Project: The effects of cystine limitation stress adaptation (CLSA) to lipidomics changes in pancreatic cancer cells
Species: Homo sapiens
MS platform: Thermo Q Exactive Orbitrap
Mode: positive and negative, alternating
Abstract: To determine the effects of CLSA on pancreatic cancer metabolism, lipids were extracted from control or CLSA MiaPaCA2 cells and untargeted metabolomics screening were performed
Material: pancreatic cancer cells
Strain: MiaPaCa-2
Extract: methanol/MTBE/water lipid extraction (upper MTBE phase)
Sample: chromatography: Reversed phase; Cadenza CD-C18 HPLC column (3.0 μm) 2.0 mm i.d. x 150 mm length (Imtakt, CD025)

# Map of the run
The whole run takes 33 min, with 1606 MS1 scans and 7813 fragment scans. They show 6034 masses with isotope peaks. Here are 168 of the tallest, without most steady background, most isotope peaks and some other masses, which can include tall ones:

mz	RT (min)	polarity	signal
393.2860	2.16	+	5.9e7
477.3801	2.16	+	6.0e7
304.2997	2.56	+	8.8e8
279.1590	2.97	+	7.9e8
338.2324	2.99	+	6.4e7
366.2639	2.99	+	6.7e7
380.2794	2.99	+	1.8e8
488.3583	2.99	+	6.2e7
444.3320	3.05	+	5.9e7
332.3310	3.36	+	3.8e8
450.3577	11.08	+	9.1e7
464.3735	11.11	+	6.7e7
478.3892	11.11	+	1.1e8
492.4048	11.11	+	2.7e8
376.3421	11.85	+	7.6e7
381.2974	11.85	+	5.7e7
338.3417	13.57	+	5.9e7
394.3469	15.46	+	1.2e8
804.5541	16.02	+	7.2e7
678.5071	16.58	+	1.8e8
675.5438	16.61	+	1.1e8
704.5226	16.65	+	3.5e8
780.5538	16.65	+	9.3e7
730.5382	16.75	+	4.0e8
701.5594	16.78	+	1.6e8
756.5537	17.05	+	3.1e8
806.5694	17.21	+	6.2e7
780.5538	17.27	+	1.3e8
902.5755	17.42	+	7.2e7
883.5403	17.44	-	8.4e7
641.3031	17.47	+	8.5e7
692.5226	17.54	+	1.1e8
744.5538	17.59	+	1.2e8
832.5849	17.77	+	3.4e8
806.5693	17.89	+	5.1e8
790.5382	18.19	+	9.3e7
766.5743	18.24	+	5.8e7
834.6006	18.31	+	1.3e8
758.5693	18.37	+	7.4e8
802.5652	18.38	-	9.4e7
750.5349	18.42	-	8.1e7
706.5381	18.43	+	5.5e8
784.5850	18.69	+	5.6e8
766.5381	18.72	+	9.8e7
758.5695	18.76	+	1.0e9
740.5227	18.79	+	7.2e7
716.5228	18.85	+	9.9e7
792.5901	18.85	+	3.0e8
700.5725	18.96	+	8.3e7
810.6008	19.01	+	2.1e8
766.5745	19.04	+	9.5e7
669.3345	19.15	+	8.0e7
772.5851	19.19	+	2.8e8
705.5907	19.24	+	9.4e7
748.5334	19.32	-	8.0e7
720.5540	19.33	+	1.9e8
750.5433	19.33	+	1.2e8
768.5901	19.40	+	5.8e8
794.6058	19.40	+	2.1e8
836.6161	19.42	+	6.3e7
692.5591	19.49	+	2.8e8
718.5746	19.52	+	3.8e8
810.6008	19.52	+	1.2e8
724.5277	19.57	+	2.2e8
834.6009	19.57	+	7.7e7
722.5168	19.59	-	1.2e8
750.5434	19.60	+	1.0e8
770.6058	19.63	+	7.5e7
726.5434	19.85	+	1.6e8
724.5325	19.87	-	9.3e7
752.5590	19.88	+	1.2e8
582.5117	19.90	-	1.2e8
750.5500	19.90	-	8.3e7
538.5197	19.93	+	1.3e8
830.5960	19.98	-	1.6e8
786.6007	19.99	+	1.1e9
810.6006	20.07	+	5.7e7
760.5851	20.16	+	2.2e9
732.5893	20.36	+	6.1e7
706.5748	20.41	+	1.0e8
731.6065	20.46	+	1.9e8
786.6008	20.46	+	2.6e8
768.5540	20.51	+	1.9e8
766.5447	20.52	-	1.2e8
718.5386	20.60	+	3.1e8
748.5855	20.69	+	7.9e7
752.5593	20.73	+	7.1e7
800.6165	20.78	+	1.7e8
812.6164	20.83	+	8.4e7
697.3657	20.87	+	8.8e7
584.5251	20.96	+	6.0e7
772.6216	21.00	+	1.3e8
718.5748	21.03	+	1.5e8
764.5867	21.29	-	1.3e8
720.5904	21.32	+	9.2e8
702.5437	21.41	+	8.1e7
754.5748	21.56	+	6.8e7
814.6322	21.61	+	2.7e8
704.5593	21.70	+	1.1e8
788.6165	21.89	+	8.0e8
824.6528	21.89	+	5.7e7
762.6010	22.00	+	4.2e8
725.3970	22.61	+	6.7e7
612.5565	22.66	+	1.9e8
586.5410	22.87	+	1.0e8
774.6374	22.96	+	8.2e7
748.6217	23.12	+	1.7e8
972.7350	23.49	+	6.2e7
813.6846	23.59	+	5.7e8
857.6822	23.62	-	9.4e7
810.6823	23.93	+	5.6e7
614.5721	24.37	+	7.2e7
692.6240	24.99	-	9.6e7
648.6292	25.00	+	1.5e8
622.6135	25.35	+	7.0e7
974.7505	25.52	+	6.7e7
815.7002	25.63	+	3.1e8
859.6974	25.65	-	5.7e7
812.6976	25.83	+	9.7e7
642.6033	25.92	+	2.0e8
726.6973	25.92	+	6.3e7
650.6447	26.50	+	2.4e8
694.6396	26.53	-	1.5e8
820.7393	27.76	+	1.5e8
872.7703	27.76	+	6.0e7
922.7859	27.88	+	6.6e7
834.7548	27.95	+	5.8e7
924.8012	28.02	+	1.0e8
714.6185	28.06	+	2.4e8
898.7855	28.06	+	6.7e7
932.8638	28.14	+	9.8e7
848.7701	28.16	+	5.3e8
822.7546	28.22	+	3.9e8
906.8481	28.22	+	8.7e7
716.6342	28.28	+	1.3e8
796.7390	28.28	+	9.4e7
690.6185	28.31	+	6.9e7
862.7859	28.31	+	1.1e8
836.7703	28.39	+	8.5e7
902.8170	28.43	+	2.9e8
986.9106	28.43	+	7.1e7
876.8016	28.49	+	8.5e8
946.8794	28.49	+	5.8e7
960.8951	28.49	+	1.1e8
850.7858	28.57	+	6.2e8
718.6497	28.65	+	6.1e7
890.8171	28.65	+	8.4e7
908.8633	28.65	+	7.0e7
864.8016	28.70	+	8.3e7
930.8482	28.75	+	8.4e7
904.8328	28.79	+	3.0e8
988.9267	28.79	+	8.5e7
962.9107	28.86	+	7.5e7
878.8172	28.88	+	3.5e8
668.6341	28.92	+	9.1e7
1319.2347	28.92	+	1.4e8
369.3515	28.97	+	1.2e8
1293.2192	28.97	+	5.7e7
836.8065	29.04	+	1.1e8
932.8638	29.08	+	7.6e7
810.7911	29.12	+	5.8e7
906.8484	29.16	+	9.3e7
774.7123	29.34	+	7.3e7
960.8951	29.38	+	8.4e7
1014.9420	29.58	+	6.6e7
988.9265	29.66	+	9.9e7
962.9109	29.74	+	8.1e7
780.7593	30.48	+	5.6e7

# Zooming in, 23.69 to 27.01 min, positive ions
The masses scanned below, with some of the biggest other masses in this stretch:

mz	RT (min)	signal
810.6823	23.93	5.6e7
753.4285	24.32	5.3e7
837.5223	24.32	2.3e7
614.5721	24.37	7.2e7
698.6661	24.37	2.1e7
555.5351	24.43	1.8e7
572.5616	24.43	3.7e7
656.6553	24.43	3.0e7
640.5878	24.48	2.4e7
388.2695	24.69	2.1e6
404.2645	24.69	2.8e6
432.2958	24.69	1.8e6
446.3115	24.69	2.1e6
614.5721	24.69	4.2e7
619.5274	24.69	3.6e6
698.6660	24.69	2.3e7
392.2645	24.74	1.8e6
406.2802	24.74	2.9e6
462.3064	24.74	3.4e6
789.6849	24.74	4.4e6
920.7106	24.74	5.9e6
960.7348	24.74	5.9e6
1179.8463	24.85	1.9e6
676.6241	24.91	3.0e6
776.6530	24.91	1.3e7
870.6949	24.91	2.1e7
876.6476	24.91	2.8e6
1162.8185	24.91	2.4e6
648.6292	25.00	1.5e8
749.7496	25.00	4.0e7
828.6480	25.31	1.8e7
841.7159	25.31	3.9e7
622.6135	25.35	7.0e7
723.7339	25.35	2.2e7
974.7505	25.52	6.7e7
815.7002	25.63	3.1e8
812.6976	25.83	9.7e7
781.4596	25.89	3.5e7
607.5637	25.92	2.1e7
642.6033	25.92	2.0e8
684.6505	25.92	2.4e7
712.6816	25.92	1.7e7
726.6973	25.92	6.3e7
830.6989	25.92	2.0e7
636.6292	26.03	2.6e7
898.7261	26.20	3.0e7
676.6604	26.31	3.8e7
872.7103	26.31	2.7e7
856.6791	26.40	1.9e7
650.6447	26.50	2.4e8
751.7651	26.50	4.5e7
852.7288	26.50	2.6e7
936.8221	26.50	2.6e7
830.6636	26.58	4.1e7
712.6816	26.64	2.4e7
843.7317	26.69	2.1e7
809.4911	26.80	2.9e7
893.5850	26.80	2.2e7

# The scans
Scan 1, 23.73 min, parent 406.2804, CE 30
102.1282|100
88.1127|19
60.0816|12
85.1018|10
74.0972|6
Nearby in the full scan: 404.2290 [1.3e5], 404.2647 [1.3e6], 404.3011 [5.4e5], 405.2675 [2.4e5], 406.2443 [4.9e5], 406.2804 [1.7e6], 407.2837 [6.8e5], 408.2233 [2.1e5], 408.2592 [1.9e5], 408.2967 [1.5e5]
Small ions: 102.1282 C6H16N+, 88.1127 C5H14N+, 85.1018 C6H13+, 74.0972 C4H12N+. Candidate ion formulas, none certain: C20H40NO7+, score 0.88. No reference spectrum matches.

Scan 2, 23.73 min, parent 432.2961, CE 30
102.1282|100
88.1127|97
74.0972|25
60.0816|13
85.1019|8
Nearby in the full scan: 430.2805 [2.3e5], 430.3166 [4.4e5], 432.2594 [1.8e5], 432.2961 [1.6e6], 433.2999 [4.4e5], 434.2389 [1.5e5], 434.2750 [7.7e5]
Tentative composition C22H42NO7+. Estimated probability 0.50.
Annotated peaks:
85.1019 C6H13+

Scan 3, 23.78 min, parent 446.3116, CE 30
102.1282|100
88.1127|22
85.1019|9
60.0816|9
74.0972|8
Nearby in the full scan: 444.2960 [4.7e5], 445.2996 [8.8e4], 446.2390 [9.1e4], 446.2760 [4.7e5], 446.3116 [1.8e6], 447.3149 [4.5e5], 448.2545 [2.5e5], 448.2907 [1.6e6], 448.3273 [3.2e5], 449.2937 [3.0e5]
Candidate ion formulas, none certain: C23H44NO7+, score 0.81. Top candidate: [M+H]+ of C23H43NO7. Assuming C23H44NO7+: fragment formulas: 102.1282 C6H16N+, 88.1127 C5H14N+, 85.1019 C6H13+, 74.0972 C4H12N+, 60.0816 C3H10N+. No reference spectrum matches.

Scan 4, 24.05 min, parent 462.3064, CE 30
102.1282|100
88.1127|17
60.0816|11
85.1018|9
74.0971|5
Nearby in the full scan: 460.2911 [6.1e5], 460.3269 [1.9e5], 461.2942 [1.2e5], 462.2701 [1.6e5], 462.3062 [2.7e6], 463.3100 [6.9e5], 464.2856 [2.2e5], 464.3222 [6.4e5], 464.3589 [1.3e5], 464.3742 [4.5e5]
Small ions: 102.1282 C6H16N+, 88.1127 C5H14N+, 85.1018 C6H13+, 74.0971 C4H12N+. Candidate ion formulas, none certain: C23H44NO8+, score 0.88. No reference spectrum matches.

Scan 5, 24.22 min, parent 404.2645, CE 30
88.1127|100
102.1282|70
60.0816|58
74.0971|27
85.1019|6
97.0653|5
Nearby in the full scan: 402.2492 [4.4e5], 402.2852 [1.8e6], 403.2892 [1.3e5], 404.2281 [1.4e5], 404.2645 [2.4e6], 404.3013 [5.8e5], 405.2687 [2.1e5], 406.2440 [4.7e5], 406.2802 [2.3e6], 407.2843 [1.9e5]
Small ions: 102.1282 C6H16N+, 88.1127 C5H14N+, 85.1019 C6H13+, 74.0971 C4H12N+. No formula scored well. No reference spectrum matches.

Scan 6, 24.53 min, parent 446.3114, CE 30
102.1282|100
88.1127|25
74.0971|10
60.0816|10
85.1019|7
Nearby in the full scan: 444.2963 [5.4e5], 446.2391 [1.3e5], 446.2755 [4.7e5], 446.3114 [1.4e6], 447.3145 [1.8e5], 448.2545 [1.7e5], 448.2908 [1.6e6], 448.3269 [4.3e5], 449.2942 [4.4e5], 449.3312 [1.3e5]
Candidate ion formulas, none certain: C23H44NO7+, score 0.88. Assuming C23H44NO7+: assigned product ions: 102.1282 C6H16N+, 88.1127 C5H14N+, 85.1019 C6H13+, 74.0971 C4H12N+, 60.0816 C3H10N+. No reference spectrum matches.

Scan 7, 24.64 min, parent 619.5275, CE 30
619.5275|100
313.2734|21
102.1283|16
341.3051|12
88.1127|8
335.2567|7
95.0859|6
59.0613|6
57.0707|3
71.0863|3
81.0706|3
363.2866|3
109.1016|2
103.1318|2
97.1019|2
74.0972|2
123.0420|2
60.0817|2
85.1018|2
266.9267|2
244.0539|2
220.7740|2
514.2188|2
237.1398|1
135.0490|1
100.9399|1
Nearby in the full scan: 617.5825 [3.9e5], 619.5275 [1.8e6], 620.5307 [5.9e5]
Ion C37H72NaO5+, likely [M+Na]+ of C37H72O5; structure open. Estimated probability 0.98.
Annotated peaks:
619.5275 C37H72NaO5+ (precursor)
363.2866 C21H40NaO3+
341.3051 C21H41O3+
335.2567 C19H36NaO3+
313.2734 C19H37O3+
123.0420 C5H8NaO2+
109.1016 C8H13+
97.1019 C7H13+
95.0859 C7H11+
85.1018 C6H13+
81.0706 C6H9+
71.0863 C5H11+
57.0707 C4H9+

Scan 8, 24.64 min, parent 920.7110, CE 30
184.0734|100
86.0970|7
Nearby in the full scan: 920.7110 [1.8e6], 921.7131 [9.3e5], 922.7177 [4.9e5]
[M+H]+ of PC 46:5, C54H98NO8P (rule-based lipid annotation).
Annotated peaks:
184.0734 C5H15NO4P+
86.0970 C5H12N+

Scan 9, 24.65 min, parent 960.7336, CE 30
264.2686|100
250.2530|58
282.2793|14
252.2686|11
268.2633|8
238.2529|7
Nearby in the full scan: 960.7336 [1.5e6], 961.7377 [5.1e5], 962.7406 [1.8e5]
Ion C53H102NO13+, likely [M+H]+ of C53H101NO13; structure open. Estimated probability 0.96.
Annotated peaks:
282.2793 C18H36NO+
268.2633 C17H34NO+
264.2686 C18H34N+
252.2686 C17H34N+
250.2530 C17H32N+
238.2529 C16H32N+

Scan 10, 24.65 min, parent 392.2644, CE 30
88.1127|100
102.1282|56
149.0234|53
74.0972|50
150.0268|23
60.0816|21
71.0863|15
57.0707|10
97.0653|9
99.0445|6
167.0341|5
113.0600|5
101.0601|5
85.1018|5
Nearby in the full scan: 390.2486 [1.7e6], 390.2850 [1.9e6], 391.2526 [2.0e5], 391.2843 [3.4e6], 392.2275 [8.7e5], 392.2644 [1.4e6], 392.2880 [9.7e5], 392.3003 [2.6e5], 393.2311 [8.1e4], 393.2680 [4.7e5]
Small ions: 113.0600 C6H9O2+, 102.1282 C6H16N+, 99.0445 C5H7O2+, 97.0653 C6H9O+, 88.1127 C5H14N+, 74.0972 C4H12N+, 71.0863 C5H11+. No formula scored well. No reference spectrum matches. The spectrum may be mixed.

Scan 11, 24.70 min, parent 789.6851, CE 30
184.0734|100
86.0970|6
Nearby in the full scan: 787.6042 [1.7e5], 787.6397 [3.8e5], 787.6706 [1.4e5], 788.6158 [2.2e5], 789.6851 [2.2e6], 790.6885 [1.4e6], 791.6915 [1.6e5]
Lipid: SM 40:0;O2 (C45H93N2O6P, [M+H]+). Sum composition; the individual chains are not resolved.
Annotated peaks:
184.0734 C5H15NO4P+
86.0970 C5H12N+

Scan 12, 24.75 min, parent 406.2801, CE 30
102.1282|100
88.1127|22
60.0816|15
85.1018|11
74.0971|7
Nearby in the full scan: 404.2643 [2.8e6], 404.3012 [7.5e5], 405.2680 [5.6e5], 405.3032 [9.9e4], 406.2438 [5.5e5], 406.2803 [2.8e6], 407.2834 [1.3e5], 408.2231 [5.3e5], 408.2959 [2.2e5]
Tentative composition C20H40NO7+. This ion alone may not settle the call. Estimated probability 0.73.
Annotated peaks:
102.1282 C6H16N+
88.1127 C5H14N+
85.1018 C6H13+
74.0971 C4H12N+
60.0816 C3H10N+

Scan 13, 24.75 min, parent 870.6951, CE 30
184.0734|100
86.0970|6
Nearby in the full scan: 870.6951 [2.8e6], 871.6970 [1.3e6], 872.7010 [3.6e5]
Ion C50H97NO8P+, likely [M+H]+ of C50H96NO8P; structure open. Estimated probability 0.98.
Annotated peaks:
184.0734 C5H15NO4P+
86.0970 C5H12N+

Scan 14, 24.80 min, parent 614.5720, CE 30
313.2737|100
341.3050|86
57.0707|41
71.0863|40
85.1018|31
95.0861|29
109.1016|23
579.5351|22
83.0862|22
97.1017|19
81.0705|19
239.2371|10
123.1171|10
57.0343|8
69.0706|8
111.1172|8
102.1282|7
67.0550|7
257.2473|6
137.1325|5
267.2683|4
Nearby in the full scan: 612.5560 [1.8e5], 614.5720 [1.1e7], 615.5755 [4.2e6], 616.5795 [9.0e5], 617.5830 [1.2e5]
Comes out with scan 7, and the two masses fit one molecule, C37H72O5, as [M+Na]+ there and [M+NH4]+ here. Level 3: DG 16:0_18:0 | C37H72O5 | [M+NH4]+.
Annotated peaks:
579.5351 C37H71O4+
341.3050 C21H41O3+
313.2737 C19H37O3+
267.2683 C18H35O+
257.2473 C16H33O2+
239.2371 C16H31O+
137.1325 C10H17+
123.1171 C9H15+
111.1172 C8H15+
109.1016 C8H13+
102.1282 C6H16N+
97.1017 C7H13+
95.0861 C7H11+
85.1018 C6H13+
83.0862 C6H11+
81.0705 C6H9+
71.0863 C5H11+
69.0706 C5H9+
67.0550 C5H7+
57.0707 C4H9+
57.0343 C3H5O+

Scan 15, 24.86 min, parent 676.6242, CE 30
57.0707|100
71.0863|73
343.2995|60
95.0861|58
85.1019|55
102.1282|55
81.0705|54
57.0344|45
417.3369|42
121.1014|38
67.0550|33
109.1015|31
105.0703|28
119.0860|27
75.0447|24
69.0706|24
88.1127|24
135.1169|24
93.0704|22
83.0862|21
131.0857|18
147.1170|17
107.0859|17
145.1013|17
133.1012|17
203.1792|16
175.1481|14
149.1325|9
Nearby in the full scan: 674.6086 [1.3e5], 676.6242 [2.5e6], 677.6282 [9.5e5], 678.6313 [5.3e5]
Composition C43H82NO4+; not identified further. Estimated probability 0.96.
Annotated peaks:
343.2995 C24H39O+
203.1792 C15H23+
175.1481 C13H19+
149.1325 C11H17+
147.1170 C11H15+
145.1013 C11H13+
135.1169 C10H15+
133.1012 C10H13+
131.0857 C10H11+
121.1014 C9H13+
119.0860 C9H11+
109.1015 C8H13+
107.0859 C8H11+
105.0703 C8H9+
95.0861 C7H11+
93.0704 C7H9+
85.1019 C6H13+
83.0862 C6H11+
81.0705 C6H9+
75.0447 C3H7O2+
71.0863 C5H11+
69.0706 C5H9+
67.0550 C5H7+
57.0707 C4H9+
57.0344 C3H5O+

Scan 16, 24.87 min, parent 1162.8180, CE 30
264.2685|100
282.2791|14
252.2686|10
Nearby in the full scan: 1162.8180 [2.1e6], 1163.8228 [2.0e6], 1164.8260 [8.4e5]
Ion C62H116NO18+, likely [M+H]+ of C62H115NO18; structure open. Estimated probability 0.99.
Annotated peaks:
282.2791 C18H36NO+
264.2685 C18H34N+
252.2686 C17H34N+
Possible structures for C62H115NO18 [M+H]+ (probability):
CCCCCCCCC=CCCCCCCCCCCCCCCCC(=O)NC(COC1OC(CO)C(OC2OC(CO)C(OC3OC(CO)C(O)C(O)C3O)C(O)C2O)C(O)C1O)C(O)C=CCCCCCCCCCCCCC, p=0.11
iGb3Cer d18:1/26:1, CCCCCCCCC=CCCCCCCCCCCCCCCCC(=O)NC(COC1OC(CO)C(OC2OC(CO)C(O)C(OC3OC(CO)C(O)C(O)C3O)C2O)C(O)C1O)C(O)C=CCCCCCCCCCCCCC, p=0.08
something else, p=0.81

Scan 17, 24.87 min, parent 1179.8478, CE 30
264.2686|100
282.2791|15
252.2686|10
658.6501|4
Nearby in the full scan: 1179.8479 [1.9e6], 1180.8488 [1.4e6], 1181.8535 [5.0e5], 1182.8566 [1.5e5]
Elutes with scan 16, and the two masses fit one molecule, C62H115NO18, as [M+H]+ there and [M+NH4]+ here. That would make the ion C62H119N2O18+.
Annotated peaks:
282.2791 C18H36NO+
264.2686 C18H34N+
252.2686 C17H34N+
Possible structures for C62H115NO18 [M+NH4]+ (probability):
iGb3Cer d18:1/26:1, CCCCCCCCC=CCCCCCCCCCCCCCCCC(=O)NC(COC1OC(CO)C(OC2OC(CO)C(O)C(OC3OC(CO)C(O)C(O)C3O)C2O)C(O)C1O)C(O)C=CCCCCCCCCCCCCC, p=0.14
CCCCCCCCC=CCCCCCCCCCCCCCCCC(=O)NC(COC1OC(CO)C(OC2OC(CO)C(OC3OC(CO)C(O)C(O)C3O)C(O)C2O)C(O)C1O)C(O)C=CCCCCCCCCCCCCC, p=0.08
something else, p=0.78

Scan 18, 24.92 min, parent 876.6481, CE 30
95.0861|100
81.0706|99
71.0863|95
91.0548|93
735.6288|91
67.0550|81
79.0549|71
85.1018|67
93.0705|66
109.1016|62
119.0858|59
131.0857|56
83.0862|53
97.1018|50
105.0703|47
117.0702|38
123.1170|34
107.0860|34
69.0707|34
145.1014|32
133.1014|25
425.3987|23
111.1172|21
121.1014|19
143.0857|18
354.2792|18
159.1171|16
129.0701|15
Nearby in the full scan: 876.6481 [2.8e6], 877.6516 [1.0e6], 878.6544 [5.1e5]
Composition C51H91NO8P+; not identified further. Estimated probability 0.99. Likely class: Glycerophospholipids.
Annotated peaks:
735.6288 C49H83O4+
425.3987 C27H53O3+
354.2792 C24H36NO+
159.1171 C12H15+
145.1014 C11H13+
143.0857 C11H11+
133.1014 C10H13+
131.0857 C10H11+
129.0701 C10H9+
123.1170 C9H15+
121.1014 C9H13+
119.0858 C9H11+
117.0702 C9H9+
111.1172 C8H15+
109.1016 C8H13+
107.0860 C8H11+
105.0703 C8H9+
97.1018 C7H13+
95.0861 C7H11+
93.0705 C7H9+
91.0548 C7H7+
85.1018 C6H13+
83.0862 C6H11+
81.0706 C6H9+
79.0549 C6H7+
71.0863 C5H11+
69.0707 C5H9+
67.0550 C5H7+

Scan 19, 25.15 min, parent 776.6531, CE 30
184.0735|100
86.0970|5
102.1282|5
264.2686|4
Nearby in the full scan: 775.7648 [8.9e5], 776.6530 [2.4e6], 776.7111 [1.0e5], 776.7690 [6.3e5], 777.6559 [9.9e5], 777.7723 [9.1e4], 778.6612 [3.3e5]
Lipid: PC O-36:0 (C44H90NO7P, [M+H]+).
Annotated peaks:
264.2686 C18H34N+
184.0735 C5H15NO4P+
102.1282 C6H16N+
86.0970 C5H12N+

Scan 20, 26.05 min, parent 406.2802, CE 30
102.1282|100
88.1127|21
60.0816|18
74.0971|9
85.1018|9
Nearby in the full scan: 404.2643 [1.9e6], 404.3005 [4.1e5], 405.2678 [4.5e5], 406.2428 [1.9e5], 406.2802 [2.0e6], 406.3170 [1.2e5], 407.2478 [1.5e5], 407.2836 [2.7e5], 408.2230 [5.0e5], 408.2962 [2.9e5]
Tentative composition C20H40NO7+. This ion alone may not settle the call. Estimated probability 0.61.
Annotated peaks:
102.1282 C6H16N+
88.1127 C5H14N+
85.1018 C6H13+
74.0971 C4H12N+
60.0816 C3H10N+

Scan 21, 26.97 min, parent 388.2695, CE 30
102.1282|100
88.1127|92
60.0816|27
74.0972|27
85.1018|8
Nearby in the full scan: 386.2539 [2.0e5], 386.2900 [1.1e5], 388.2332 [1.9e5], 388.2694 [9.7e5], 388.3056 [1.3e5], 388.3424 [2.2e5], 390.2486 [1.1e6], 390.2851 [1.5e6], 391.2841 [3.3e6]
Tentative composition C20H38NO6+. Estimated probability 0.81.
Annotated peaks:
85.1018 C6H13+

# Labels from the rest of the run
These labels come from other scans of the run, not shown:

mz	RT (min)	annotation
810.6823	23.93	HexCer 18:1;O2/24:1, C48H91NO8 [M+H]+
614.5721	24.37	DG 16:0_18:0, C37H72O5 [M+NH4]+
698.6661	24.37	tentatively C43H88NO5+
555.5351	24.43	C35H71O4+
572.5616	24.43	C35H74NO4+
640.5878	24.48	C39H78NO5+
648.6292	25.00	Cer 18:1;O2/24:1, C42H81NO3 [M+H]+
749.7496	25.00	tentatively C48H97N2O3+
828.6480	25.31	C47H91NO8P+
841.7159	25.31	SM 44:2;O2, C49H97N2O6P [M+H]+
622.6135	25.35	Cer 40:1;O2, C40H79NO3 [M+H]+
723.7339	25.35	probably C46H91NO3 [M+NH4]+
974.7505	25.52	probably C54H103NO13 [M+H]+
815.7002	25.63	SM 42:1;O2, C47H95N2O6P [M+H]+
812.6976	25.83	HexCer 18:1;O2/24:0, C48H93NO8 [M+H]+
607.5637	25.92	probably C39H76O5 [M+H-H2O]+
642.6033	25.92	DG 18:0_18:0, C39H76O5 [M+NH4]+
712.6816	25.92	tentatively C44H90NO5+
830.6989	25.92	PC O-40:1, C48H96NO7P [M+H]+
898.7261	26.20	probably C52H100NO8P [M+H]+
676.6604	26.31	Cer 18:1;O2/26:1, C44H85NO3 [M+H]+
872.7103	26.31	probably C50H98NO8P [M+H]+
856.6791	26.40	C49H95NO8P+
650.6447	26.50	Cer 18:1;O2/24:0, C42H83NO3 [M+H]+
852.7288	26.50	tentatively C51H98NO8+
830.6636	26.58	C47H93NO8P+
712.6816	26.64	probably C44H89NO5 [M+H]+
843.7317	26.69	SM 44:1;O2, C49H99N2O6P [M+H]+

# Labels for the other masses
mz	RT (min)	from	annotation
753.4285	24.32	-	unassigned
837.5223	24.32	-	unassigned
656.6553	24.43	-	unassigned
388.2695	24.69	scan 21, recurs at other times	tentatively C20H38NO6+ (perhaps background, or a peak's tail)
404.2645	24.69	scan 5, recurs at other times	unassigned (perhaps background, or a peak's tail)
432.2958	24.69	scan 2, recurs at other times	tentatively C22H42NO7+ (perhaps background, or a peak's tail)
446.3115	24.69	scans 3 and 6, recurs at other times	unassigned (perhaps background, or a peak's tail)
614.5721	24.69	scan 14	DG 16:0_18:0, C37H72O5 [M+NH4]+
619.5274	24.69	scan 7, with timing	probably [M+Na]+ of the molecule that gives 614.5721 (DG 16:0_18:0)
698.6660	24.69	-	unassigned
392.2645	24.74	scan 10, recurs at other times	unassigned (perhaps background, or a peak's tail)
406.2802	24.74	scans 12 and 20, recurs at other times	tentatively C20H40NO7+ (perhaps background, or a peak's tail)
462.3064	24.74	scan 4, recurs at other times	unassigned (perhaps background, or a peak's tail)
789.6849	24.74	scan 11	SM 40:0;O2, C45H93N2O6P [M+H]+
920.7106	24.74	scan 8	PC 46:5, C54H98NO8P [M+H]+
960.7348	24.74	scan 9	probably C53H101NO13 [M+H]+
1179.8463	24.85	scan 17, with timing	probably [M+NH4]+ of the molecule that gives 1162.8185 (C62H115NO18)
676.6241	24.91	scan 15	C43H82NO4+
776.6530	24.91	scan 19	PC O-36:0, C44H90NO7P [M+H]+
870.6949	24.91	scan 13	probably C50H96NO8P [M+H]+
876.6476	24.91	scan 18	C51H91NO8P+
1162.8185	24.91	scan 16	probably C62H115NO18 [M+H]+
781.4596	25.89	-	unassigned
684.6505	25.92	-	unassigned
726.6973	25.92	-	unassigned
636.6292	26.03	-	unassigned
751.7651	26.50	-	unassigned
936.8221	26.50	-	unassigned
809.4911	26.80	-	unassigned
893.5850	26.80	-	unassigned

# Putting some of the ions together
- At 24.69 min, 2 masses probably come from one molecule, DG 16:0_18:0 (C37H72O5): 614.5721 [M+NH4]+ and 619.5274 [M+Na]+.
- At 24.91 min, 2 masses probably come from one molecule, C62H115NO18: 1162.8185 [M+H]+ and 1179.8463 [M+NH4]+.